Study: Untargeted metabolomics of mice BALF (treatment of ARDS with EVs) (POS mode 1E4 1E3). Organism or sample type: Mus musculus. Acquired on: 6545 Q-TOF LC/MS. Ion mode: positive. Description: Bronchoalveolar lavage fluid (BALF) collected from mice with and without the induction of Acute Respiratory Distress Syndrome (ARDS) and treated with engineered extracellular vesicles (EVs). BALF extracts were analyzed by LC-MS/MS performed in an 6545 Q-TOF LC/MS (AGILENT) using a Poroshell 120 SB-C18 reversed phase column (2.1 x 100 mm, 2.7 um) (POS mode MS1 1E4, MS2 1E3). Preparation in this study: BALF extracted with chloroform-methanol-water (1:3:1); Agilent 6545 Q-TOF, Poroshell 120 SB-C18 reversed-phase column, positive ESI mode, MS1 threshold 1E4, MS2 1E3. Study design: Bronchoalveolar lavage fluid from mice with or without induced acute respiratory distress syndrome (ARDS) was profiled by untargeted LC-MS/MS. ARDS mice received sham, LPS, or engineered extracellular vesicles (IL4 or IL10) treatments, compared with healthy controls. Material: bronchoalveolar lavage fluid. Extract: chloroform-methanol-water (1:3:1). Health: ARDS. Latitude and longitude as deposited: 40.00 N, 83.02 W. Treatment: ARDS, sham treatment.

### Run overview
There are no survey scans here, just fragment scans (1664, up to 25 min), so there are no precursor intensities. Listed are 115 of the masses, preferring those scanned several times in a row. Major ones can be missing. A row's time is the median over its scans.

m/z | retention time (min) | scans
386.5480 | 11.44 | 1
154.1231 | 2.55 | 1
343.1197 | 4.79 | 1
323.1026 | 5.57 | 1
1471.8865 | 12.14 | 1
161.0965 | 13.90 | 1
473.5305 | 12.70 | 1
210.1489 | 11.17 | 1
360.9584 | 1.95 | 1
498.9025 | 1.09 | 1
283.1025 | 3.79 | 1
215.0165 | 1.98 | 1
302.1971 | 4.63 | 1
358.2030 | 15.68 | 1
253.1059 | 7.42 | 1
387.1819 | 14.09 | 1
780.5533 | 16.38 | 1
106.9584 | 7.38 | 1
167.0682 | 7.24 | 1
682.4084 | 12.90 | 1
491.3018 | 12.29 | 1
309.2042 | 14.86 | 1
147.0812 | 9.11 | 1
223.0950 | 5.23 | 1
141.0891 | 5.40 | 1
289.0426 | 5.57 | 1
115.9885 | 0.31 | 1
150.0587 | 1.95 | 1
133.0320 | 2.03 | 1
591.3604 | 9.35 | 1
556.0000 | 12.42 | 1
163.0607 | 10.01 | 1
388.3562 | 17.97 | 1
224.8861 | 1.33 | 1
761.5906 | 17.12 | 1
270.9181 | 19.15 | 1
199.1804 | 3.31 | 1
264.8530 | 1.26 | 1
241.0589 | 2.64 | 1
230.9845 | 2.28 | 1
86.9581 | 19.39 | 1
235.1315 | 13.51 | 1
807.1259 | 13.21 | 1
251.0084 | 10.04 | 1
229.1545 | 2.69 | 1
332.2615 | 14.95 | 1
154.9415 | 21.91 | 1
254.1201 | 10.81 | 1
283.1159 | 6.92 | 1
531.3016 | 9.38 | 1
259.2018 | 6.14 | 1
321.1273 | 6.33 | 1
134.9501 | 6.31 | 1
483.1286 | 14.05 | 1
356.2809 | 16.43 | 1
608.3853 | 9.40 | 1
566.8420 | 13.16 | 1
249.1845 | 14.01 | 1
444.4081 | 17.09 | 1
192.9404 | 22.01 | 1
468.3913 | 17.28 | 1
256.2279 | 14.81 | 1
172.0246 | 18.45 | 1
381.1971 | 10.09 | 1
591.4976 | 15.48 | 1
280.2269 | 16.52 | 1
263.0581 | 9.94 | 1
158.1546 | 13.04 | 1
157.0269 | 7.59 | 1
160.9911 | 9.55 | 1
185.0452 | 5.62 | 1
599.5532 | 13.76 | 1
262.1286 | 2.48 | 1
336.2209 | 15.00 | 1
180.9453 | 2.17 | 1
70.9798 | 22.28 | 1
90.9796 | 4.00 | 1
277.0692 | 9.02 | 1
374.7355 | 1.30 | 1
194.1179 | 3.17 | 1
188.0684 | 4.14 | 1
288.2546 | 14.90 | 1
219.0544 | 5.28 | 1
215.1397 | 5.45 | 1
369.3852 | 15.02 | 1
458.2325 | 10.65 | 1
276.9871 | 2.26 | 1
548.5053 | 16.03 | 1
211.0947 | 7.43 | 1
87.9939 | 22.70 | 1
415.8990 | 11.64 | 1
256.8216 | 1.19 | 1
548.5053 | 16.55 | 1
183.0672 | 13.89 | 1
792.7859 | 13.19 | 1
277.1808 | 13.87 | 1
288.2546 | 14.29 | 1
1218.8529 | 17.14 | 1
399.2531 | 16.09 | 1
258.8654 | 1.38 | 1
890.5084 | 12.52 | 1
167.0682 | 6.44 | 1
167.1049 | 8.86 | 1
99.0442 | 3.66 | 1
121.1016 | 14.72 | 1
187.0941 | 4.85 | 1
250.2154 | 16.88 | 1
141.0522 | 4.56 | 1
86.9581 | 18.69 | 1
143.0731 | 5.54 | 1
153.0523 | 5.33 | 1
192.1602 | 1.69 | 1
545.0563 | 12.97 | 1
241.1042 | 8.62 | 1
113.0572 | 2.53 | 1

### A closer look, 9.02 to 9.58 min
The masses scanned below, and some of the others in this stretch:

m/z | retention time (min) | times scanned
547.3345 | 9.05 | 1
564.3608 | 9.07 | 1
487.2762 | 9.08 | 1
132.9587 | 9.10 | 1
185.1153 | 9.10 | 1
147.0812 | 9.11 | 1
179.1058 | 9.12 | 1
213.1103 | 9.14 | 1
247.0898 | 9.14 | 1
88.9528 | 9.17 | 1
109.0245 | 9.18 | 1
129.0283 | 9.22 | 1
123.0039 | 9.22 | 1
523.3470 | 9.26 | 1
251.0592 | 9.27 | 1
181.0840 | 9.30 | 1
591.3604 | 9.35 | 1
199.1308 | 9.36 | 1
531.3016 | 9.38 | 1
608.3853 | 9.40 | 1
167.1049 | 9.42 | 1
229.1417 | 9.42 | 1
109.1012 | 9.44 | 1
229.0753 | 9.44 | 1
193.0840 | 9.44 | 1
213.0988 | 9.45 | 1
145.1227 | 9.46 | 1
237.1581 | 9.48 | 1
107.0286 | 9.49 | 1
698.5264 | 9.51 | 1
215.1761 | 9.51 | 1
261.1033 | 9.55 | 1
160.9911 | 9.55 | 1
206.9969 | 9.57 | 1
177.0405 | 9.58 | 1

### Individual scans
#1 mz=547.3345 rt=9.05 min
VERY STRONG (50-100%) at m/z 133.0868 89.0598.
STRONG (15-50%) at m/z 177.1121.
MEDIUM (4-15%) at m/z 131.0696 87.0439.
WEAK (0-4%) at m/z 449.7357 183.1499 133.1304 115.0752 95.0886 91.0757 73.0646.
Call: Likely dodecaethylene glycol, OCCOCCOCCOCCOCCOCCOCCOCCOCCOCCOCCOCCO or a close isomer (C24H50O13, [M+H]+). Class: Organooxygen compounds.
Ranked candidates for C24H50O13 [M+H]+: dodecaethylene glycol, OCCOCCOCCOCCOCCOCCOCCOCCOCCOCCOCCOCCO 0.45 | none of these 0.55
Fragment ions: 87.0439: C4H7O2+ | 89.0598: C4H9O2+ | 131.0696: C6H11O3+ | 133.0868: C6H13O3+ | 177.1121: C8H17O4+

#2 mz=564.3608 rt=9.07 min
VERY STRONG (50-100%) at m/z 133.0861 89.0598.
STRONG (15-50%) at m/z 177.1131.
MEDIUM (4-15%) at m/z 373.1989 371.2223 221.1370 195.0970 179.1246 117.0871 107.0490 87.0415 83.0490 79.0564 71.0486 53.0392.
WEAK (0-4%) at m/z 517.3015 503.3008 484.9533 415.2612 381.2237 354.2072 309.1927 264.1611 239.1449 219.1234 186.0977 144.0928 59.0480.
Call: Appears at about the same time as scan 1, and together they fit one molecule, C24H50O13, as [M+H]+ there and [M+NH4]+ here. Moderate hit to dodecaethylene glycol, OCCOCCOCCOCCOCCOCCOCCOCCOCCOCCOCCOCCO; C24H50O13 as [M+NH4]+. The formula is firmer than the structure. (Organic oxygen compounds > Organooxygen compounds).
Fragment ions: 89.0598: C4H9O2+ | 133.0861: C6H13O3+ | 177.1131: C8H17O4+ | 309.1927: C14H29O7+

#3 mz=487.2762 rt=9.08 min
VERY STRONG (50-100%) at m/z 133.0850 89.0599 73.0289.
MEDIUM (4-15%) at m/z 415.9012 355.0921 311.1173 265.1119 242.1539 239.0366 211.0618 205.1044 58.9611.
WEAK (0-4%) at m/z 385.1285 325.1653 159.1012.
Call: Tentative composition C21H43O12+. This ion alone may not settle the call.
Fragment ions: 73.0289: C3H5O2+ | 89.0599: C4H9O2+ | 133.0850: C6H13O3+ | 211.0618: C10H11O5+

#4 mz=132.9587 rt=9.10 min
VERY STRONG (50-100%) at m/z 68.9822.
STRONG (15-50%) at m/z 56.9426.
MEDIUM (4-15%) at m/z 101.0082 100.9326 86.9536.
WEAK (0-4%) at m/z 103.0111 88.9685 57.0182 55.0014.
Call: Likely inorganic or metal-containing ion.

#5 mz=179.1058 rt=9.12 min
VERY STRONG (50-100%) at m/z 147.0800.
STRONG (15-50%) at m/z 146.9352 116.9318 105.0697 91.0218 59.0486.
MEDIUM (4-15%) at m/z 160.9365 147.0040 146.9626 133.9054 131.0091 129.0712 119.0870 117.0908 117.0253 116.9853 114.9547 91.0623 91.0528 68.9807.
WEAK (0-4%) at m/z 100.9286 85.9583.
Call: Ion C11H15O2+, likely [M+H]+ of C11H14O2; structure open. A better scan would help confirm this.
Fragment ions: 59.0486: C3H7O+ | 105.0697: C8H9+ (C3H6O2 lost) | 129.0712: C10H9+ | 147.0800: C10H11O+ (CH4O lost)

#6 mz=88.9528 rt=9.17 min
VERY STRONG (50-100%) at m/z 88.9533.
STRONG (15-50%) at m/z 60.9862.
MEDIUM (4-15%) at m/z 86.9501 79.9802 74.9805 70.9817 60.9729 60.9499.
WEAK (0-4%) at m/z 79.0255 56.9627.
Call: Likely inorganic or metal-containing ion. A better scan would help confirm this.

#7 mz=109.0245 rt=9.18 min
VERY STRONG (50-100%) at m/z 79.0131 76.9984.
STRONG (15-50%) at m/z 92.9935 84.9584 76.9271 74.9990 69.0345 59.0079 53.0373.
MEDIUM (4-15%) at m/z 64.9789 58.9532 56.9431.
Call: Neutral losses: CH2O to 79.0131, CH4O to 76.9984.

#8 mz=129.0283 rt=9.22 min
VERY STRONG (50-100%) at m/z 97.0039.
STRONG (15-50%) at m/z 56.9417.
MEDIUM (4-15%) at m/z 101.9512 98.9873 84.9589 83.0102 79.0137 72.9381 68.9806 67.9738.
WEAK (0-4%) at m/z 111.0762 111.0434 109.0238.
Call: Likely inorganic or metal-containing ion. A better scan would help confirm this.

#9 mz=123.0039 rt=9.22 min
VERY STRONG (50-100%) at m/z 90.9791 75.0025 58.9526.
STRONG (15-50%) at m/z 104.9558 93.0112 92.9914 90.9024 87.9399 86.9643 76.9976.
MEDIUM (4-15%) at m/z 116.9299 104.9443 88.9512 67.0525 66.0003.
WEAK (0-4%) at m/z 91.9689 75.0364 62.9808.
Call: Likely inorganic or metal-containing ion. A better scan would help confirm this.

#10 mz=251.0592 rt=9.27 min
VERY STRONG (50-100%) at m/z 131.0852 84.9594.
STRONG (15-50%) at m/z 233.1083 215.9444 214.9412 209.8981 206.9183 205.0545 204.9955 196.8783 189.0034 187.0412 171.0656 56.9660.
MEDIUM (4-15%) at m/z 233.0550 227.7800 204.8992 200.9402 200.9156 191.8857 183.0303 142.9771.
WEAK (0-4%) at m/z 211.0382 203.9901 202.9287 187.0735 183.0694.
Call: Neutral losses: CH2O2 to 205.0545.

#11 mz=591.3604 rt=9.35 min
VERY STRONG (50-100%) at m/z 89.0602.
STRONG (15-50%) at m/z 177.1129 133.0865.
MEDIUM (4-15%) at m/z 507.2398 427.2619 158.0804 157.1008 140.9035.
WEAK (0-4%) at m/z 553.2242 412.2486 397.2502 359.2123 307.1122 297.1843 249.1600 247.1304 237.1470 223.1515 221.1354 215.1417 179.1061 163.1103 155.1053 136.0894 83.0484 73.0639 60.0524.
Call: Tentative: HO-PEG13-OH (C26H54O14, [M+H]+), OCCOCCOCCOCCOCCOCCOCCOCCOCCOCCOCCOCCOCCO, or a close isomer.
Fragment ions: 89.0602: C4H9O2+ | 133.0865: C6H13O3+ | 177.1129: C8H17O4+

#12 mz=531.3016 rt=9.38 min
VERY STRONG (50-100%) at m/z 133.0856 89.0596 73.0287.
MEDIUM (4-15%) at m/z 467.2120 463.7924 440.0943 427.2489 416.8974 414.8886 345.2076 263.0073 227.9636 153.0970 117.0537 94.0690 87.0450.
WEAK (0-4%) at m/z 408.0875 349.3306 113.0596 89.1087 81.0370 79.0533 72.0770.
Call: Tentative composition C23H47O13+.
Ranked candidates for C23H46O13 [M+H]+: O=C(O)CCOCCOCCOCCOCCOCCOCCOCCOCCOCCOCCO 0.11 | O=COCCOCCOCCOCCOCCOCCOCCOCCOCCOCCOCCO (in silico) 0.07 | COC(=O)COCCOCCOCCOCCOCCOCCOCCOCCOCCOCCO 0.06 | none of these 0.76
Fragment ions: 73.0287: C3H5O2+ | 87.0450: C4H7O2+ | 89.0596: C4H9O2+ | 117.0537: C5H9O3+ | 133.0856: C6H13O3+

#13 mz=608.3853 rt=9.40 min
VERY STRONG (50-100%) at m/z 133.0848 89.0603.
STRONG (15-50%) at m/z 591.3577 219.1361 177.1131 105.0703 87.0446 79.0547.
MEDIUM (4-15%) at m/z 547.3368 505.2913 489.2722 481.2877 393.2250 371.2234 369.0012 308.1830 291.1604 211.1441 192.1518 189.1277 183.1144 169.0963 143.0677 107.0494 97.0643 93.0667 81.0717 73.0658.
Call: Elutes with scan 11, and together they fit one molecule, C26H54O14, as [M+H]+ there and [M+NH4]+ here. Likely HO-PEG13-OH, OCCOCCOCCOCCOCCOCCOCCOCCOCCOCCOCCOCCOCCO (C26H54O14, [M+NH4]+). Class: Organooxygen compounds.
Ranked candidates for C26H54O14 [M+NH4]+: HO-PEG13-OH, OCCOCCOCCOCCOCCOCCOCCOCCOCCOCCOCCOCCOCCO 0.83 | none of these 0.17
Fragment ions: 73.0658: C4H9O+ | 79.0547: C6H7+ | 87.0446: C4H7O2+ | 89.0603: C4H9O2+ (piece *CCOCCO) | 97.0643: C6H9O+ | 105.0703: C8H9+ | 107.0494: C7H7O+ | 177.1131: C8H17O4+ (piece *CCOCCOCCOCCO) | 189.1277: C13H17O+ | 291.1604: C17H23O4+ | 547.3368: C24H51O13+ (piece *OCCOCCOCCOCCOCCOCCOCCOCCOCCOCCOCCOCCO) | 591.3577: C26H55O14+ (NH3 lost)

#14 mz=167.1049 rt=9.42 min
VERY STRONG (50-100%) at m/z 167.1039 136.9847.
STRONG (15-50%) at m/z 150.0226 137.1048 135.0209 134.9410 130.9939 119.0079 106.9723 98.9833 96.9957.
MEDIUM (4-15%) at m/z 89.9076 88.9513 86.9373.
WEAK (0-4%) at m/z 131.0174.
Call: The ion is C8H16NaO2+. This ion alone may not settle the call. Some main peaks are unassigned, so the spectrum may be mixed.

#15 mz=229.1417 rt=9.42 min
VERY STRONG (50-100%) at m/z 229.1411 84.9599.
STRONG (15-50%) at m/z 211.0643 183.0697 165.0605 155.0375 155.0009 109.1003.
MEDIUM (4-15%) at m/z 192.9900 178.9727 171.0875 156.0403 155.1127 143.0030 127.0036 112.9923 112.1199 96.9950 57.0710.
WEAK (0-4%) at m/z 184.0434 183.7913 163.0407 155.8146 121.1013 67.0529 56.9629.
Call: Unknown.

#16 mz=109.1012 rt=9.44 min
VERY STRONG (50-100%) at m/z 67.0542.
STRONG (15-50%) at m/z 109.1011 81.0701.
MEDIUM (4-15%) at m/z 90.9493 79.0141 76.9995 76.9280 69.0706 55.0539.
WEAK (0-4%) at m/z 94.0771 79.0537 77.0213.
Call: The ion is C8H13+.
Fragment ions: 55.0539: C4H7+ (C4H6 lost) | 67.0542: C5H7+ (C3H6 lost) | 69.0706: C5H9+ (C3H4 lost) | 81.0701: C6H9+ (C2H4 lost) | 109.1011: precursor

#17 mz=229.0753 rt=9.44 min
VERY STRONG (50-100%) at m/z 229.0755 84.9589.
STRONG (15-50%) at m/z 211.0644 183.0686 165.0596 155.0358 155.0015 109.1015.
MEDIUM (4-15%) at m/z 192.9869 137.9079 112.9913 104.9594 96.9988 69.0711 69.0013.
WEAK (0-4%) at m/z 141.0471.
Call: Reads as calcium adduct ion (CaC9H17O4+).

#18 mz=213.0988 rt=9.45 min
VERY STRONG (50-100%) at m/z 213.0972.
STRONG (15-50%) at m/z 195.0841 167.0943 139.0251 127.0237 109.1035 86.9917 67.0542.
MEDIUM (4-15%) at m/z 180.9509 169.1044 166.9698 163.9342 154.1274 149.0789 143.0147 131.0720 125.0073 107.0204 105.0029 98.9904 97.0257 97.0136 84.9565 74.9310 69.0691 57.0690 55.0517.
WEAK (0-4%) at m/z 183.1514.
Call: Tentative composition C8H13N4O3+.

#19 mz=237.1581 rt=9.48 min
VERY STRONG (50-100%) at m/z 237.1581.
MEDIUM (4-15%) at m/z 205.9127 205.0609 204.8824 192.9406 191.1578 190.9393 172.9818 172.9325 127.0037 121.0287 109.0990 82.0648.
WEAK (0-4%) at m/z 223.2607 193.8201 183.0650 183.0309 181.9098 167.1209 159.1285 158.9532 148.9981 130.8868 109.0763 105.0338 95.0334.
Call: The ion is C11H22N2NaO2+. This ion alone may not settle the call.

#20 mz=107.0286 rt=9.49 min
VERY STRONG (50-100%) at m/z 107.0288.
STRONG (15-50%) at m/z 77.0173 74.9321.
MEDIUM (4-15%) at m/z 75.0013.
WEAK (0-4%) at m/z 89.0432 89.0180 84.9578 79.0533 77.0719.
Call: Neutral losses: H2O to 89.0180, CH2O to 77.0173, CH4O to 75.0013.

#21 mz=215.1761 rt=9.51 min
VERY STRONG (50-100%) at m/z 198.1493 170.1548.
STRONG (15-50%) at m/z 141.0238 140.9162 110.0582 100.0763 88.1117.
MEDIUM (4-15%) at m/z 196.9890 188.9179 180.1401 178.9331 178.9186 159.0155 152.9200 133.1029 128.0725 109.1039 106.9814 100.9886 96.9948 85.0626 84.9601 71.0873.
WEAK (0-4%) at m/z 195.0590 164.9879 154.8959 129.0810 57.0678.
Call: Tentative composition C11H23N2O2+. The call may need more than this one scan.
Ranked candidates for C11H22N2O2 [M+H]+: N'-pentylhexanediamide, CCCCCNC(=O)CCCCC(N)=O 0.28 | CCC(C)CNC(=O)CCCCC(N)=O (in silico) 0.05 | N'-(3-methylbutyl)hexanediamide, CC(C)CCNC(=O)CCCCC(N)=O 0.03 | none of these 0.64
Fragment ions: 88.1117: C5H14N+ | 100.0763: C5H10NO+ | 170.1548: C10H20NO+ (CH3NO lost) | 198.1493: C11H20NO2+ (NH3 lost)

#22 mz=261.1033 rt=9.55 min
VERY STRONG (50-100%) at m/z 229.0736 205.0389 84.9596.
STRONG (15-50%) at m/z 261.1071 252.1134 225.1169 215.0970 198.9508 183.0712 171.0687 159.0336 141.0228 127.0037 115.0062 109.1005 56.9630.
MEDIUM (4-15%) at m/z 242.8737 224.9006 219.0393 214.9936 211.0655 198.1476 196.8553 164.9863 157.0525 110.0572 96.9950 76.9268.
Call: Reads as calcium adduct ion (CaC10H21O5+).

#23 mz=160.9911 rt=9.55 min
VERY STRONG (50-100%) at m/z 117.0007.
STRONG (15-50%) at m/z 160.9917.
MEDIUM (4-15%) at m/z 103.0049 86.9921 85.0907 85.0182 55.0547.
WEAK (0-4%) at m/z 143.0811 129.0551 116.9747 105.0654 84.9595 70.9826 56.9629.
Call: Neutral losses: CO2 to 117.0007.

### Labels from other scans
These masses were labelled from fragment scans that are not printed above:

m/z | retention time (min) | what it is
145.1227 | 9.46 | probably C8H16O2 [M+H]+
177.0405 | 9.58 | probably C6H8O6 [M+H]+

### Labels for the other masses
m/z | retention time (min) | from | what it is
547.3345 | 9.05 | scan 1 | likely dodecaethylene glycol or an isomer, C24H50O13 [M+H]+, usually a lab contaminant
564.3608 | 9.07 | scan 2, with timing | probably [M+NH4]+ of the molecule that gives 547.3345 (likely dodecaethylene glycol or an isomer), usually a lab contaminant
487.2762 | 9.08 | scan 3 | tentatively C21H43O12+
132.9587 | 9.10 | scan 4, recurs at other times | probably an inorganic or metal-containing ion (perhaps background, or a peak's tail)
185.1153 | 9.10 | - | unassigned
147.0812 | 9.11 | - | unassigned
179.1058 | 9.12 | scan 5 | probably C11H14O2 [M+H]+
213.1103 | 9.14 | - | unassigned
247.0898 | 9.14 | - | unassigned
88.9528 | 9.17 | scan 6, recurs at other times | probably an inorganic or metal-containing ion (perhaps background, or a peak's tail)
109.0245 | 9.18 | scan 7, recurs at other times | unassigned (perhaps background, or a peak's tail)
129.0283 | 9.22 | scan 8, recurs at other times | probably an inorganic or metal-containing ion (perhaps background, or a peak's tail)
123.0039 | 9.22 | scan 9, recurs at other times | probably an inorganic or metal-containing ion (perhaps background, or a peak's tail)
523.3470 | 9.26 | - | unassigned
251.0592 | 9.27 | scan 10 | unassigned
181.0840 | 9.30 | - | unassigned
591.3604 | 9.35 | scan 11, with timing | probably [M+H]+ of the molecule that gives 608.3853 (likely HO-PEG13-OH), usually a lab contaminant
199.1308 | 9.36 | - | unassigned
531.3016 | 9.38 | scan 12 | tentatively C23H47O13+
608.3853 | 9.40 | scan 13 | likely HO-PEG13-OH, C26H54O14 [M+NH4]+, usually a lab contaminant
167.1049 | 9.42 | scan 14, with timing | probably [M+Na]+ of the molecule that gives 145.1227 (C8H16O2)
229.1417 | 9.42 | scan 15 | unassigned
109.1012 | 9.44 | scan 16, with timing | probably [M+H-2H2O]+ of the molecule that gives 145.1227 (C8H16O2)
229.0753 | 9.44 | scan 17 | probably a calcium adduct ion
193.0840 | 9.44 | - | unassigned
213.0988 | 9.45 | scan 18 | tentatively C8H13N4O3+
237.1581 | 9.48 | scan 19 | probably C11H22N2NaO2+
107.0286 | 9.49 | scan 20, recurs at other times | unassigned (perhaps background, or a peak's tail)
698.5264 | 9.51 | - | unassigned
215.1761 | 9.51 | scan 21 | tentatively C11H23N2O2+
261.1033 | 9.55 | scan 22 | probably a calcium adduct ion
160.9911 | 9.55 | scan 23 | unassigned
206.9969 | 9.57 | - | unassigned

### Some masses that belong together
- At 9.05 min, 2 masses probably come from one molecule, likely dodecaethylene glycol or an isomer (C24H50O13), usually a lab contaminant: 547.3345 [M+H]+ and 564.3608 [M+NH4]+.
- At 9.40 min, 2 masses probably come from one molecule, likely HO-PEG13-OH (C26H54O14), usually a lab contaminant: 608.3853 [M+NH4]+ and 591.3604 [M+H]+.
- At 9.46 min, 3 masses probably come from one molecule, C8H16O2: 145.1227 [M+H]+, 167.1049 [M+Na]+ and 109.1012 [M+H-2H2O]+.